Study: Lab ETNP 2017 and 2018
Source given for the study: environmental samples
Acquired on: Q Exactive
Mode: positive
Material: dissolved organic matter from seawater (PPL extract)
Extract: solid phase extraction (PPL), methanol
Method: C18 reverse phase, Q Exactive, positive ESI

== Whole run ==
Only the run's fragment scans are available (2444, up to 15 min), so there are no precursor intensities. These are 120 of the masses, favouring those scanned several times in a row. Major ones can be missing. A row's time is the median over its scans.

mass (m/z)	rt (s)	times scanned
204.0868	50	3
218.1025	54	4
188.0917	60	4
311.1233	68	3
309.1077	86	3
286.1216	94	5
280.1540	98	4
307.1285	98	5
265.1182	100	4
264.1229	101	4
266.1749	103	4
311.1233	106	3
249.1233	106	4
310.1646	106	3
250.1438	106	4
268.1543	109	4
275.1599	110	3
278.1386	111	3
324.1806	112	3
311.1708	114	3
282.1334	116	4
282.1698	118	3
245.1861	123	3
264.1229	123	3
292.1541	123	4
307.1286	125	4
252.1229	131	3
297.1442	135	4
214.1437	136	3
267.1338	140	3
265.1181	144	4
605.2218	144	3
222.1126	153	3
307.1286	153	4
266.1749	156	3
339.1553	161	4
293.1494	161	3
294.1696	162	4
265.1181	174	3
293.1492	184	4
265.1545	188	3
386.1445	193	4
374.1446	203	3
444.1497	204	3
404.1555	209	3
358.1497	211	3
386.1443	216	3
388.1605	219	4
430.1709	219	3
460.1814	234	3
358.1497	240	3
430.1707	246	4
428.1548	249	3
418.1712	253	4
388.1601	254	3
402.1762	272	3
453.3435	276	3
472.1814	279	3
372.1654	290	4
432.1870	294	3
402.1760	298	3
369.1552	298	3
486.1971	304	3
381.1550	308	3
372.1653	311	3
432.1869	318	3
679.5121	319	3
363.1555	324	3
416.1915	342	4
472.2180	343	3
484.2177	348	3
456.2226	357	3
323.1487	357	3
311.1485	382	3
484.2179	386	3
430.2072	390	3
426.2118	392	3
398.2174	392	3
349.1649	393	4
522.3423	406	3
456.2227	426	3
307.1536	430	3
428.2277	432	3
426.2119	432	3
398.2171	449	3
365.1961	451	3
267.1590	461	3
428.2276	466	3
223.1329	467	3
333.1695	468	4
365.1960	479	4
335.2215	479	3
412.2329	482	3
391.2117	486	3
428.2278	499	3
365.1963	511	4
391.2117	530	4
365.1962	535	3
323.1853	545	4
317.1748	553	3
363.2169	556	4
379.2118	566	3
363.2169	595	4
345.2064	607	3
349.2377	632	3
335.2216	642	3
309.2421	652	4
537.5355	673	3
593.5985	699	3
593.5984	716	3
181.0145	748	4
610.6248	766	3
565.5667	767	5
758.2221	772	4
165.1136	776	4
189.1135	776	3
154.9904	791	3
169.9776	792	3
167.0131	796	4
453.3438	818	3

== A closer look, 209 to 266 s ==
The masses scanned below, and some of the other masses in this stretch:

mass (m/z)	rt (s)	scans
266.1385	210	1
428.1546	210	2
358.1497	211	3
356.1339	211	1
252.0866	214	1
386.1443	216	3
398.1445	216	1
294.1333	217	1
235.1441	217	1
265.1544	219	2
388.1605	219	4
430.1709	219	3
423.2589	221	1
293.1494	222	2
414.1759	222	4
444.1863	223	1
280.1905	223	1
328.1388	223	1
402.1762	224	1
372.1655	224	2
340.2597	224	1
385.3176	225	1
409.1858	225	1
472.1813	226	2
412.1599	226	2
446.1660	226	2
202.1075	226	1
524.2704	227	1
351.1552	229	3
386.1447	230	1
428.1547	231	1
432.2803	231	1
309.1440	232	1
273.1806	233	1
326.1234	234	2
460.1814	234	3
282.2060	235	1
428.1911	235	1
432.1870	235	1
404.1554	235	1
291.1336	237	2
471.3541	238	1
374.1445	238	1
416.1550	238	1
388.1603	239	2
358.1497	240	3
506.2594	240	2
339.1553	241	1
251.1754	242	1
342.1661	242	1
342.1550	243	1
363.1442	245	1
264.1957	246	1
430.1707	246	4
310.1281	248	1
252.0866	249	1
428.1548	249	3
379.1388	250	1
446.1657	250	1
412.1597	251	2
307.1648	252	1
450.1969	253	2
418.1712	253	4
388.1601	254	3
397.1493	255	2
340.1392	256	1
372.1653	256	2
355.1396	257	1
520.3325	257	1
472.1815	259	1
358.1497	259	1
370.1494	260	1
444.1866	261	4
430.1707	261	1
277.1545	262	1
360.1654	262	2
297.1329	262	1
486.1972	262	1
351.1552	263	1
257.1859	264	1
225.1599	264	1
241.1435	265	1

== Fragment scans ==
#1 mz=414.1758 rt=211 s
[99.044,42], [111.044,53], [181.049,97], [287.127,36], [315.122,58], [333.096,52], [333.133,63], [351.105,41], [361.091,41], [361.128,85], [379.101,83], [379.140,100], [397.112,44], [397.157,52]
Precursor loses H2O + NH3 to 379.140. Low-mass fragments fit 111.044 C6H7O2+, 99.044 C5H7O2+. Tentative formulas, best first: C19H28NO9+, score 0.49.

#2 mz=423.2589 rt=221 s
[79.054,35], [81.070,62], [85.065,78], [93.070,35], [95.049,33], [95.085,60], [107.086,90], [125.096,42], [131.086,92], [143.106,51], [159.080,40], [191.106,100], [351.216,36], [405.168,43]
Tentative composition C20H39O9+.
Peak assignments: 351.216 C20H31O5+; 191.106 C12H15O2+; 159.080 C11H11O+; 143.106 C8H15O2+; 131.086 C10H11+; 125.096 C8H13O+; 107.086 C8H11+; 95.085 C7H11+; 95.049 C6H7O+; 93.070 C7H9+; 85.065 C5H9O+; 81.070 C6H9+; 79.054 C6H7+

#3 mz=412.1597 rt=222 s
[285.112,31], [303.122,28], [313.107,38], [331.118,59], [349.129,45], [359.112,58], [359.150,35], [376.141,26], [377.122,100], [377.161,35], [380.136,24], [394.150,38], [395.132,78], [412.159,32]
The ion is C19H26NO9+.
Peak assignments: 412.159 C19H26NO9+ (precursor); 395.132 C19H23O9+ loss of NH3; 394.150 C19H24NO8+ loss of H2O; 380.136 C18H22NO8+ loss of CH4O; 376.141 C19H22NO7+ loss of 2 H2O; 359.112 C19H19O7+ loss of 2 H2O + NH3; 349.129 C18H21O7+ loss of CH5NO2; 331.118 C18H19O6+; 313.107 C18H17O5+; 303.122 C17H19O5+; 285.112 C17H17O4+

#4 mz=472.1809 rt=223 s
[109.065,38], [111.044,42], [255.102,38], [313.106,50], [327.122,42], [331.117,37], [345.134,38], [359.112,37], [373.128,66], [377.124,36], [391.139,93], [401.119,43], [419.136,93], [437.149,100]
Low-mass fragments fit 111.044 C6H7O2+, 109.065 C7H9O+.

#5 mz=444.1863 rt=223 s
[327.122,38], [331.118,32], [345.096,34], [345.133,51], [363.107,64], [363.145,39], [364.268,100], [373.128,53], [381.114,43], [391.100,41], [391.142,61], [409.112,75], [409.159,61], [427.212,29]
C20H30NO10+; most likely C20H26O10 as [M+NH4]+. No structure assigned.
Peak assignments: 373.128 C20H21O7+; 363.145 C19H23O7+; 363.107 C18H19O8+; 345.133 C19H21O6+; 345.096 C18H17O7+; 331.118 C18H19O6+; 327.122 C19H19O5+

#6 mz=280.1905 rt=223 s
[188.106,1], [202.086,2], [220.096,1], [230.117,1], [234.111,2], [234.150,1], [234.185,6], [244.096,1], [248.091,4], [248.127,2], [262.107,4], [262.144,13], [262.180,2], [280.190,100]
Tentative composition C16H26NO3+.

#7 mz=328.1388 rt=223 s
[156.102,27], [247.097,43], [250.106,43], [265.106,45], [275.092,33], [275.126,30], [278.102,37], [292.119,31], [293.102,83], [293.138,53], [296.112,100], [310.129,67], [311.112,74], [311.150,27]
Precursor loses NH3 to 311.112, CH4O to 296.112, H2O + NH3 to 293.102. Low-mass fragments fit 156.102 C8H14NO2+.

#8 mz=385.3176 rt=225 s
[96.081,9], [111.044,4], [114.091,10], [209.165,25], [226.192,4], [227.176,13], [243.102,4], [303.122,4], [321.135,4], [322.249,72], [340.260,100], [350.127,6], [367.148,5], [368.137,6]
Precursor loses C2H7N to 340.260. Low-mass fragments fit 114.091 C6H12NO+, 96.081 C6H10N+. Tentative formulas, best first: C20H41N4O3+, score 0.24.

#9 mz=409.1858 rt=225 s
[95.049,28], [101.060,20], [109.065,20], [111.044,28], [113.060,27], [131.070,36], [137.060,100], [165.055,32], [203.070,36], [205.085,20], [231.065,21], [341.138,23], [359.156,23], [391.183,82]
Tentative composition C21H29O8+.
Peak assignments: 341.138 C20H21O5+; 231.065 C13H11O4+; 205.085 C12H13O3+; 203.070 C12H11O3+; 165.055 C9H9O3+; 137.060 C8H9O2+; 131.070 C6H11O3+; 113.060 C6H9O2+; 111.044 C6H7O2+; 109.065 C7H9O+; 101.060 C5H9O2+; 95.049 C6H7O+

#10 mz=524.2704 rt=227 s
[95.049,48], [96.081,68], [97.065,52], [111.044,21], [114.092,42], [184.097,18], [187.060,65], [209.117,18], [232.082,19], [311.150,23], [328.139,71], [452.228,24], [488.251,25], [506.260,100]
C23H42NO12+; most likely C23H41NO12 as [M+H]+. No structure assigned.
Peak assignments: 506.260 C23H40NO11+ loss of H2O; 488.251 C23H38NO10+ loss of 2 H2O; 452.228 C23H34NO8+; 232.082 C9H14NO6+; 209.117 C12H17O3+; 187.060 C8H11O5+; 184.097 C9H14NO3+; 114.092 C6H12NO+; 111.044 C6H7O2+; 97.065 C6H9O+; 96.081 C6H10N+; 95.049 C6H7O+

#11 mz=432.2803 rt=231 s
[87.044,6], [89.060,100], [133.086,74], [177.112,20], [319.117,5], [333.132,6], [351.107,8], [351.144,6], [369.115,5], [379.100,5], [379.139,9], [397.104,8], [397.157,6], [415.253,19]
Tentative composition C18H42NO10+. A better scan would help confirm this.
Peak assignments: 415.253 C18H39O10+ loss of NH3; 177.112 C8H17O4+; 89.060 C4H9O2+; 87.044 C4H7O2+

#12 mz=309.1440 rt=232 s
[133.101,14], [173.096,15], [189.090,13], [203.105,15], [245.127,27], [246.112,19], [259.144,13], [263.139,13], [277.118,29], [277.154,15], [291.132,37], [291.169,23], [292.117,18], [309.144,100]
The ion is C15H21N2O5+. A better scan would help confirm this.
Peak assignments: 309.144 C15H21N2O5+ (precursor); 292.117 C15H18NO5+ loss of NH3; 277.118 C14H17N2O4+ loss of CH4O; 263.139 C14H19N2O3+ loss of CH2O2; 246.112 C14H16NO3+ loss of CH5NO2; 173.096 C12H13O+

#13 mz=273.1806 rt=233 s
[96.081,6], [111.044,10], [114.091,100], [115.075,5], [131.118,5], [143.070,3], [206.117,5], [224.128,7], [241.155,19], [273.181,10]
C13H25N2O4+; most likely C13H24N2O4 as [M+H]+. No structure assigned. Likely class: Fatty Acyls.
Candidates for C13H24N2O4 [M+H]+, with the chance of each: NC(=O)CCCCCNC(=O)CCCCCC(=O)O (in silico) (0.07); COC(=O)CCCCC(=O)NCCCCCC(N)=O (in silico) (0.05); not listed (0.88)
Peak assignments: 273.181 C13H25N2O4+ (precursor); 241.155 C12H21N2O3+ loss of CH4O; 224.128 C12H18NO3+; 206.117 C12H16NO2+; 131.118 C6H15N2O+; 115.075 C6H11O2+; 114.091 C6H12NO+; 111.044 C6H7O2+; 96.081 C6H10N+

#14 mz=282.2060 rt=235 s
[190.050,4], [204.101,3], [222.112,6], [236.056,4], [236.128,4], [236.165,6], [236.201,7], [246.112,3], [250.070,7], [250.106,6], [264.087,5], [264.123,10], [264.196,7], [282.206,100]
Precursor loses H2O to 264.196, CH2O2 to 236.201, C2H6O to 236.165.

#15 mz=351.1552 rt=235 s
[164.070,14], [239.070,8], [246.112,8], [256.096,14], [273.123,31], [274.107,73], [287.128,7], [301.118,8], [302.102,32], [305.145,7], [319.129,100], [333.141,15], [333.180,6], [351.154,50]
The ion is C17H23N2O6+. A better scan would help confirm this.
Peak assignments: 351.154 C17H23N2O6+ (precursor); 319.129 C16H19N2O5+ loss of CH4O; 302.102 C16H16NO5+; 301.118 C16H17N2O4+; 274.107 C15H16NO4+ loss of C2H7NO2; 273.123 C15H17N2O3+ loss of C2H6O3; 256.096 C15H14NO3+; 246.112 C14H16NO3+; 239.070 C15H11O3+; 164.070 C9H10NO2+

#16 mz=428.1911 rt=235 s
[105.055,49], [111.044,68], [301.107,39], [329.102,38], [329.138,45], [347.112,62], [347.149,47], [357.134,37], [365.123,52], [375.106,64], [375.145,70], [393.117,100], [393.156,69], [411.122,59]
Low-mass fragments fit 111.044 C6H7O2+, 105.055 C4H9O3+.

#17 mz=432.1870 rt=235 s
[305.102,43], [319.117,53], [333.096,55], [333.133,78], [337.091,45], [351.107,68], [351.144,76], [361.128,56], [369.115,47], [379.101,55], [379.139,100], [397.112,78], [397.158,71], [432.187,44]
Likely metal adduct ion.

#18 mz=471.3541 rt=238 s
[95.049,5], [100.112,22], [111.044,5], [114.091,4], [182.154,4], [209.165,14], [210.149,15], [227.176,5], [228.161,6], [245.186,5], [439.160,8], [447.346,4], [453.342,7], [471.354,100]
C24H47N4O5+; most likely C24H46N4O5 as [M+H]+. No structure assigned.
Peak assignments: 471.354 C24H47N4O5+ (precursor); 245.186 C12H25N2O3+; 227.176 C12H23N2O2+; 210.149 C12H20NO2+; 209.165 C12H21N2O+; 182.154 C11H20NO+; 114.091 C6H12NO+; 111.044 C6H7O2+; 100.112 C6H14N+; 95.049 C6H7O+

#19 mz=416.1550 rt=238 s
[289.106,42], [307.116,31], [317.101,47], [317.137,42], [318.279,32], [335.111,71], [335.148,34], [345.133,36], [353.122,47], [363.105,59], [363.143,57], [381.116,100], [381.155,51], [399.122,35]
The ion is C18H26NO10+.

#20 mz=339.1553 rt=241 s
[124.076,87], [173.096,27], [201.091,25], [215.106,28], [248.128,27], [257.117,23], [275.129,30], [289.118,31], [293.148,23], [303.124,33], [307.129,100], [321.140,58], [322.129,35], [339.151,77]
Precursor loses NH3 to 322.129, CH4O to 307.129. Low-mass fragments fit 124.076 C7H10NO+.

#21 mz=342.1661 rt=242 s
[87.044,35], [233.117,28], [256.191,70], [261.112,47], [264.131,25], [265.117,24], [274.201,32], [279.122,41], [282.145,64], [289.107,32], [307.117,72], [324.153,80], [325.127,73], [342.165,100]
Tentative composition C15H24N3O6+.

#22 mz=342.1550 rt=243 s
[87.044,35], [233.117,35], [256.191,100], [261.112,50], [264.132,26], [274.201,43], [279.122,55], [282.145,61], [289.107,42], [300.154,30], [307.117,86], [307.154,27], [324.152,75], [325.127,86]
Precursor loses NH3 to 325.127, H2O + NH3 to 307.117. Low-mass fragments fit 87.044 C4H7O2+.

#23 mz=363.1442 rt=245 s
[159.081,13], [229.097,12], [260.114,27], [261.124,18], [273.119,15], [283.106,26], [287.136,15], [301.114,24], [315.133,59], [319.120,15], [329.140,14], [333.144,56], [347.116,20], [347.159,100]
C19H23O7+; most likely C19H22O7 as [M+H]+. No structure assigned. Much of the strong signal is not assigned to this ion.

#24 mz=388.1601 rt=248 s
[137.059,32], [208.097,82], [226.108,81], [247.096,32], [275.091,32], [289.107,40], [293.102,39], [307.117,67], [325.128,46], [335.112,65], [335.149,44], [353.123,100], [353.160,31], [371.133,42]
The ion is C17H26NO9+. A better scan would help confirm this.
Peak assignments: 371.133 C17H23O9+ loss of NH3; 353.123 C17H21O8+ loss of H2O + NH3; 335.112 C17H19O7+ loss of 2 H2O + NH3; 325.128 C16H21O7+ loss of CH5NO2; 307.117 C16H19O6+; 293.102 C15H17O6+; 289.107 C16H17O5+; 275.091 C15H15O5+; 247.096 C14H15O4+; 226.108 C11H16NO4+; 208.097 C11H14NO3+; 137.059 C8H9O2+

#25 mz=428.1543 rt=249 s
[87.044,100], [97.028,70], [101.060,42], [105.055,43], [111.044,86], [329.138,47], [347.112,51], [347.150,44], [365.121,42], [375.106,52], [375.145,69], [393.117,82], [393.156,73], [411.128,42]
C19H26NO10+; most likely C19H22O10 as [M+NH4]+. No structure assigned.
Peak assignments: 411.128 C19H23O10+ loss of NH3; 393.117 C19H21O9+ loss of H2O + NH3; 375.106 C19H19O8+ loss of 2 H2O + NH3; 347.112 C18H19O7+; 111.044 C6H7O2+; 105.055 C4H9O3+; 101.060 C5H9O2+; 97.028 C5H5O2+; 87.044 C4H7O2+

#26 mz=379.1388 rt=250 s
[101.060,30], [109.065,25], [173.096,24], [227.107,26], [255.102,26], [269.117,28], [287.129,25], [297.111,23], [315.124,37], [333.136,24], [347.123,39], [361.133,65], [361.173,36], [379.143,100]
Tentative composition C19H23O8+.
Peak assignments: 379.143 C19H23O8+ (precursor); 315.124 C18H19O5+ loss of CH2O2 + H2O; 297.111 C18H17O4+; 287.129 C17H19O4+ loss of C2H4O4; 269.117 C17H17O3+; 255.102 C16H15O3+; 227.107 C15H15O2+; 173.096 C12H13O+; 109.065 C7H9O+; 101.060 C5H9O2+

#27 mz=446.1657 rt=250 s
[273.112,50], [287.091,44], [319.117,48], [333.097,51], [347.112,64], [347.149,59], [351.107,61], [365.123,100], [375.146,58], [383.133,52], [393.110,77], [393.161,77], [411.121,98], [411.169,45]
Tentative composition C19H28NO11+.
Peak assignments: 383.133 C18H23O9+ loss of CH5NO2; 365.123 C18H21O8+; 351.107 C17H19O8+; 347.112 C18H19O7+; 333.097 C17H17O7+; 319.117 C17H19O6+; 287.091 C16H15O5+; 273.112 C16H17O4+

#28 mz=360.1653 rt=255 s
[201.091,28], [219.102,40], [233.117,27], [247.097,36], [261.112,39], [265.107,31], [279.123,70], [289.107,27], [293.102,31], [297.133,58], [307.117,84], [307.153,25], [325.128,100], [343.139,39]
C16H26NO8+; most likely C16H22O8 as [M+NH4]+. No structure assigned.
Peak assignments: 343.139 C16H23O8+ loss of NH3; 325.128 C16H21O7+ loss of H2O + NH3; 307.117 C16H19O6+ loss of 2 H2O + NH3; 297.133 C15H21O6+ loss of CH5NO2; 293.102 C15H17O6+; 289.107 C16H17O5+; 279.123 C15H19O5+; 265.107 C14H17O5+; 261.112 C15H17O4+; 247.097 C14H15O4+; 233.117 C14H17O3+; 219.102 C13H15O3+; 201.091 C13H13O2+

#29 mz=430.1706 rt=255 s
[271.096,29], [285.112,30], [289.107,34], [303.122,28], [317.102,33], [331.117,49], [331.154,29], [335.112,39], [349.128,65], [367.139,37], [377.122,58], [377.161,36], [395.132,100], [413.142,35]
C19H28NO10+; most likely C19H24O10 as [M+NH4]+. No structure assigned.
Peak assignments: 377.122 C19H21O8+ loss of 2 H2O + NH3; 367.139 C18H23O8+ loss of CH5NO2; 349.128 C18H21O7+; 335.112 C17H19O7+; 331.117 C18H19O6+; 317.102 C17H17O6+; 303.122 C17H19O5+; 289.107 C16H17O5+; 285.112 C17H17O4+; 271.096 C16H15O4+

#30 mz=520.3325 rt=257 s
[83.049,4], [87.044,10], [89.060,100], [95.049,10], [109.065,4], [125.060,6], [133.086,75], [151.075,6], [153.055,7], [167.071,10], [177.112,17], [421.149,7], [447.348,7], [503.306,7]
[M+NH4]+ of C22H46O12, probably undecaethylene glycol, OCCOCCOCCOCCOCCOCCOCCOCCOCCOCCOCCO. Likely class: Organooxygen compounds.
Candidates for C22H46O12 [M+NH4]+, with the chance of each: undecaethylene glycol, OCCOCCOCCOCCOCCOCCOCCOCCOCCOCCOCCO (0.90); not listed (0.10)
Peak assignments: 503.306 C22H47O12+ loss of NH3; 177.112 C8H17O4+ from *CCOCCOCCOCCO; 167.071 C9H11O3+; 153.055 C8H9O3+; 151.075 C9H11O2+; 125.060 C7H9O2+; 109.065 C7H9O+; 95.049 C6H7O+; 89.060 C4H9O2+ from *CCOCCO; 87.044 C4H7O2+; 83.049 C5H7O+

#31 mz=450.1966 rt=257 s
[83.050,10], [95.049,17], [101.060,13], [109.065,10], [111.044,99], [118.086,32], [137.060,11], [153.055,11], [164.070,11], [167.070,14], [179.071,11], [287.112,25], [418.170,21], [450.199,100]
Tentative composition C19H32NO11+.
Peak assignments: 450.199 C19H32NO11+ (precursor); 418.170 C18H28NO10+ loss of CH4O; 287.112 C13H19O7+; 179.071 C10H11O3+; 167.070 C9H11O3+; 164.070 C9H10NO2+; 153.055 C8H9O3+; 137.060 C8H9O2+; 111.044 C6H7O2+; 109.065 C7H9O+; 101.060 C5H9O2+; 95.049 C6H7O+; 83.050 C5H7O+

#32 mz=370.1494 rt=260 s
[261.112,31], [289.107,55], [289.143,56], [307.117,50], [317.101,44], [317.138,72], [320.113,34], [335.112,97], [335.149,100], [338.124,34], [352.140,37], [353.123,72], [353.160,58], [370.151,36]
The ion is C17H24NO8+.
Peak assignments: 370.151 C17H24NO8+ (precursor); 353.123 C17H21O8+ loss of NH3; 352.140 C17H22NO7+ loss of H2O; 338.124 C16H20NO7+ loss of CH4O; 335.112 C17H19O7+ loss of H2O + NH3; 320.113 C16H18NO6+; 317.101 C17H17O6+ loss of 2 H2O + NH3; 307.117 C16H19O6+ loss of CH5NO2; 289.107 C16H17O5+; 261.112 C15H17O4+

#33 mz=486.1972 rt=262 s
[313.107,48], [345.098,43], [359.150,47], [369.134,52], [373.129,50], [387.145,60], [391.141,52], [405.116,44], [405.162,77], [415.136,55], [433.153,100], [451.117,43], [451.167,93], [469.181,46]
The ion is C22H32NO11+.

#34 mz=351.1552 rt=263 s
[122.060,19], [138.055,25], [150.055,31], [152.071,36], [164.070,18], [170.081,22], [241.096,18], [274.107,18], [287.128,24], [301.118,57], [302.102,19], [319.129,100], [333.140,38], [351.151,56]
Precursor loses CH4O to 319.129. Low-mass fragments fit 170.081 C8H12NO3+, 152.071 C8H10NO2+, 138.055 C7H8NO2+, 122.060 C7H8NO+.

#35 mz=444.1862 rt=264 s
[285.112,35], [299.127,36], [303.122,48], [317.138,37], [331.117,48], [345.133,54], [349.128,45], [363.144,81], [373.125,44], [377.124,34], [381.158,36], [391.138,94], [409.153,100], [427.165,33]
C20H30NO10+; most likely C20H26O10 as [M+NH4]+. No structure assigned.
Peak assignments: 391.138 C20H23O8+ loss of 2 H2O + NH3; 377.124 C19H21O8+; 363.144 C19H23O7+; 349.128 C18H21O7+; 345.133 C19H21O6+; 331.117 C18H19O6+; 317.138 C18H21O5+; 303.122 C17H19O5+; 299.127 C18H19O4+; 285.112 C17H17O4+

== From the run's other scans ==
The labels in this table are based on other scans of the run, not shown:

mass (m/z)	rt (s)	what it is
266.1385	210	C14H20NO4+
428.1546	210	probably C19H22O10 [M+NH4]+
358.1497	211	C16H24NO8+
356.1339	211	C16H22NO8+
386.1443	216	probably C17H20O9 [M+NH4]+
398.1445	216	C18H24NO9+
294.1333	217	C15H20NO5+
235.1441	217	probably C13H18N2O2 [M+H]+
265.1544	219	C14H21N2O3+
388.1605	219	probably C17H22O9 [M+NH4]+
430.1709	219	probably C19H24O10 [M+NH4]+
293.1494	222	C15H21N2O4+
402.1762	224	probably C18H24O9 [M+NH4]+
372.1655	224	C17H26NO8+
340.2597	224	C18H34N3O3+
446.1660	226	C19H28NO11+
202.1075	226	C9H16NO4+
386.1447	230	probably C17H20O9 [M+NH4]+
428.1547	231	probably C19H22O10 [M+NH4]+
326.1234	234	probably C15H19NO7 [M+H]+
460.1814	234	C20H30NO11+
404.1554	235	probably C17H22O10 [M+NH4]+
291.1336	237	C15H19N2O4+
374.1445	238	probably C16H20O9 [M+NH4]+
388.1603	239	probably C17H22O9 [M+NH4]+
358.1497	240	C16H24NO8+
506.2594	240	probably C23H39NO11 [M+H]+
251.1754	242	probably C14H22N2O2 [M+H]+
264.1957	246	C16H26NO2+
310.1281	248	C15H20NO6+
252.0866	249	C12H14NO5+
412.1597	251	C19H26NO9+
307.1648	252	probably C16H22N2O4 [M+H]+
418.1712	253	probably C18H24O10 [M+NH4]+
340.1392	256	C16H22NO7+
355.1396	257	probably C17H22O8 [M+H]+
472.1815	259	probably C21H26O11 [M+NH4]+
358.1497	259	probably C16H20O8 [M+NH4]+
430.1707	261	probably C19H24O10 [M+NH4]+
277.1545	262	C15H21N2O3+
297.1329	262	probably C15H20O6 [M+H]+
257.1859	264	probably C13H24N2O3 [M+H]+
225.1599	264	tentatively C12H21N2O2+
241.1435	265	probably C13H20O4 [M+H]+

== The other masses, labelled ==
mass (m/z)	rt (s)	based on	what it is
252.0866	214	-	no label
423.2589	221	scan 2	tentatively C20H39O9+
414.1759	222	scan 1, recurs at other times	no label (perhaps background, or a peak's tail)
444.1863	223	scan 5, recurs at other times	probably C20H26O10 [M+NH4]+ (perhaps background, or a peak's tail)
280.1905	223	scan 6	tentatively C16H26NO3+
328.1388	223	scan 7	no label
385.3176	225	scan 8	no label
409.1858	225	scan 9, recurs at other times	tentatively C21H29O8+ (perhaps background, or a peak's tail)
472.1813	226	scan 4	no label
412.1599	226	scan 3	C19H26NO9+
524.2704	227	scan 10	probably C23H41NO12 [M+H]+
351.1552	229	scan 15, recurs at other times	probably C17H23N2O6+ (perhaps background, or a peak's tail)
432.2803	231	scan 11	tentatively C18H42NO10+
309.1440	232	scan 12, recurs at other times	probably C15H21N2O5+ (perhaps background, or a peak's tail)
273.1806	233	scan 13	probably C13H24N2O4 [M+H]+
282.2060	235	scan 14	no label
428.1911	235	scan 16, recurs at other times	no label (perhaps background, or a peak's tail)
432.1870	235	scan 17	probably a metal adduct ion
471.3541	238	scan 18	probably C24H46N4O5 [M+H]+
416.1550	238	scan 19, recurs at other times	probably C18H26NO10+ (perhaps background, or a peak's tail)
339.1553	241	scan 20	no label
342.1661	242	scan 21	tentatively C15H24N3O6+
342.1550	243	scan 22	no label
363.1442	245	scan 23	probably C19H22O7 [M+H]+ (the spectrum may be mixed)
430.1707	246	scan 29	probably C19H24O10 [M+NH4]+
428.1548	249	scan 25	probably C19H22O10 [M+NH4]+
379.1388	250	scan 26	tentatively C19H23O8+
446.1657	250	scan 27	tentatively C19H28NO11+
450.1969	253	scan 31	tentatively C19H32NO11+
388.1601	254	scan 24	probably C17H26NO9+
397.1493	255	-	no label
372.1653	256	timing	probably [M+NH4]+ of the molecule that gives 355.1396 (C17H22O8)
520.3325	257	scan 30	likely undecaethylene glycol, C22H46O12 [M+NH4]+, usually a lab contaminant
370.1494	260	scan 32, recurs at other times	C17H24NO8+ (perhaps background, or a peak's tail)
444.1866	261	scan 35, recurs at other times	probably C20H26O10 [M+NH4]+ (perhaps background, or a peak's tail)
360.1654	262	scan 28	probably C16H22O8 [M+NH4]+
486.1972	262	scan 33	probably C22H32NO11+
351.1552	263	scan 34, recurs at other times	no label (perhaps background, or a peak's tail)

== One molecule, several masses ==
- At 257 s, 2 masses probably come from one molecule, C17H22O8: 355.1396 [M+H]+ and 372.1653 [M+NH4]+.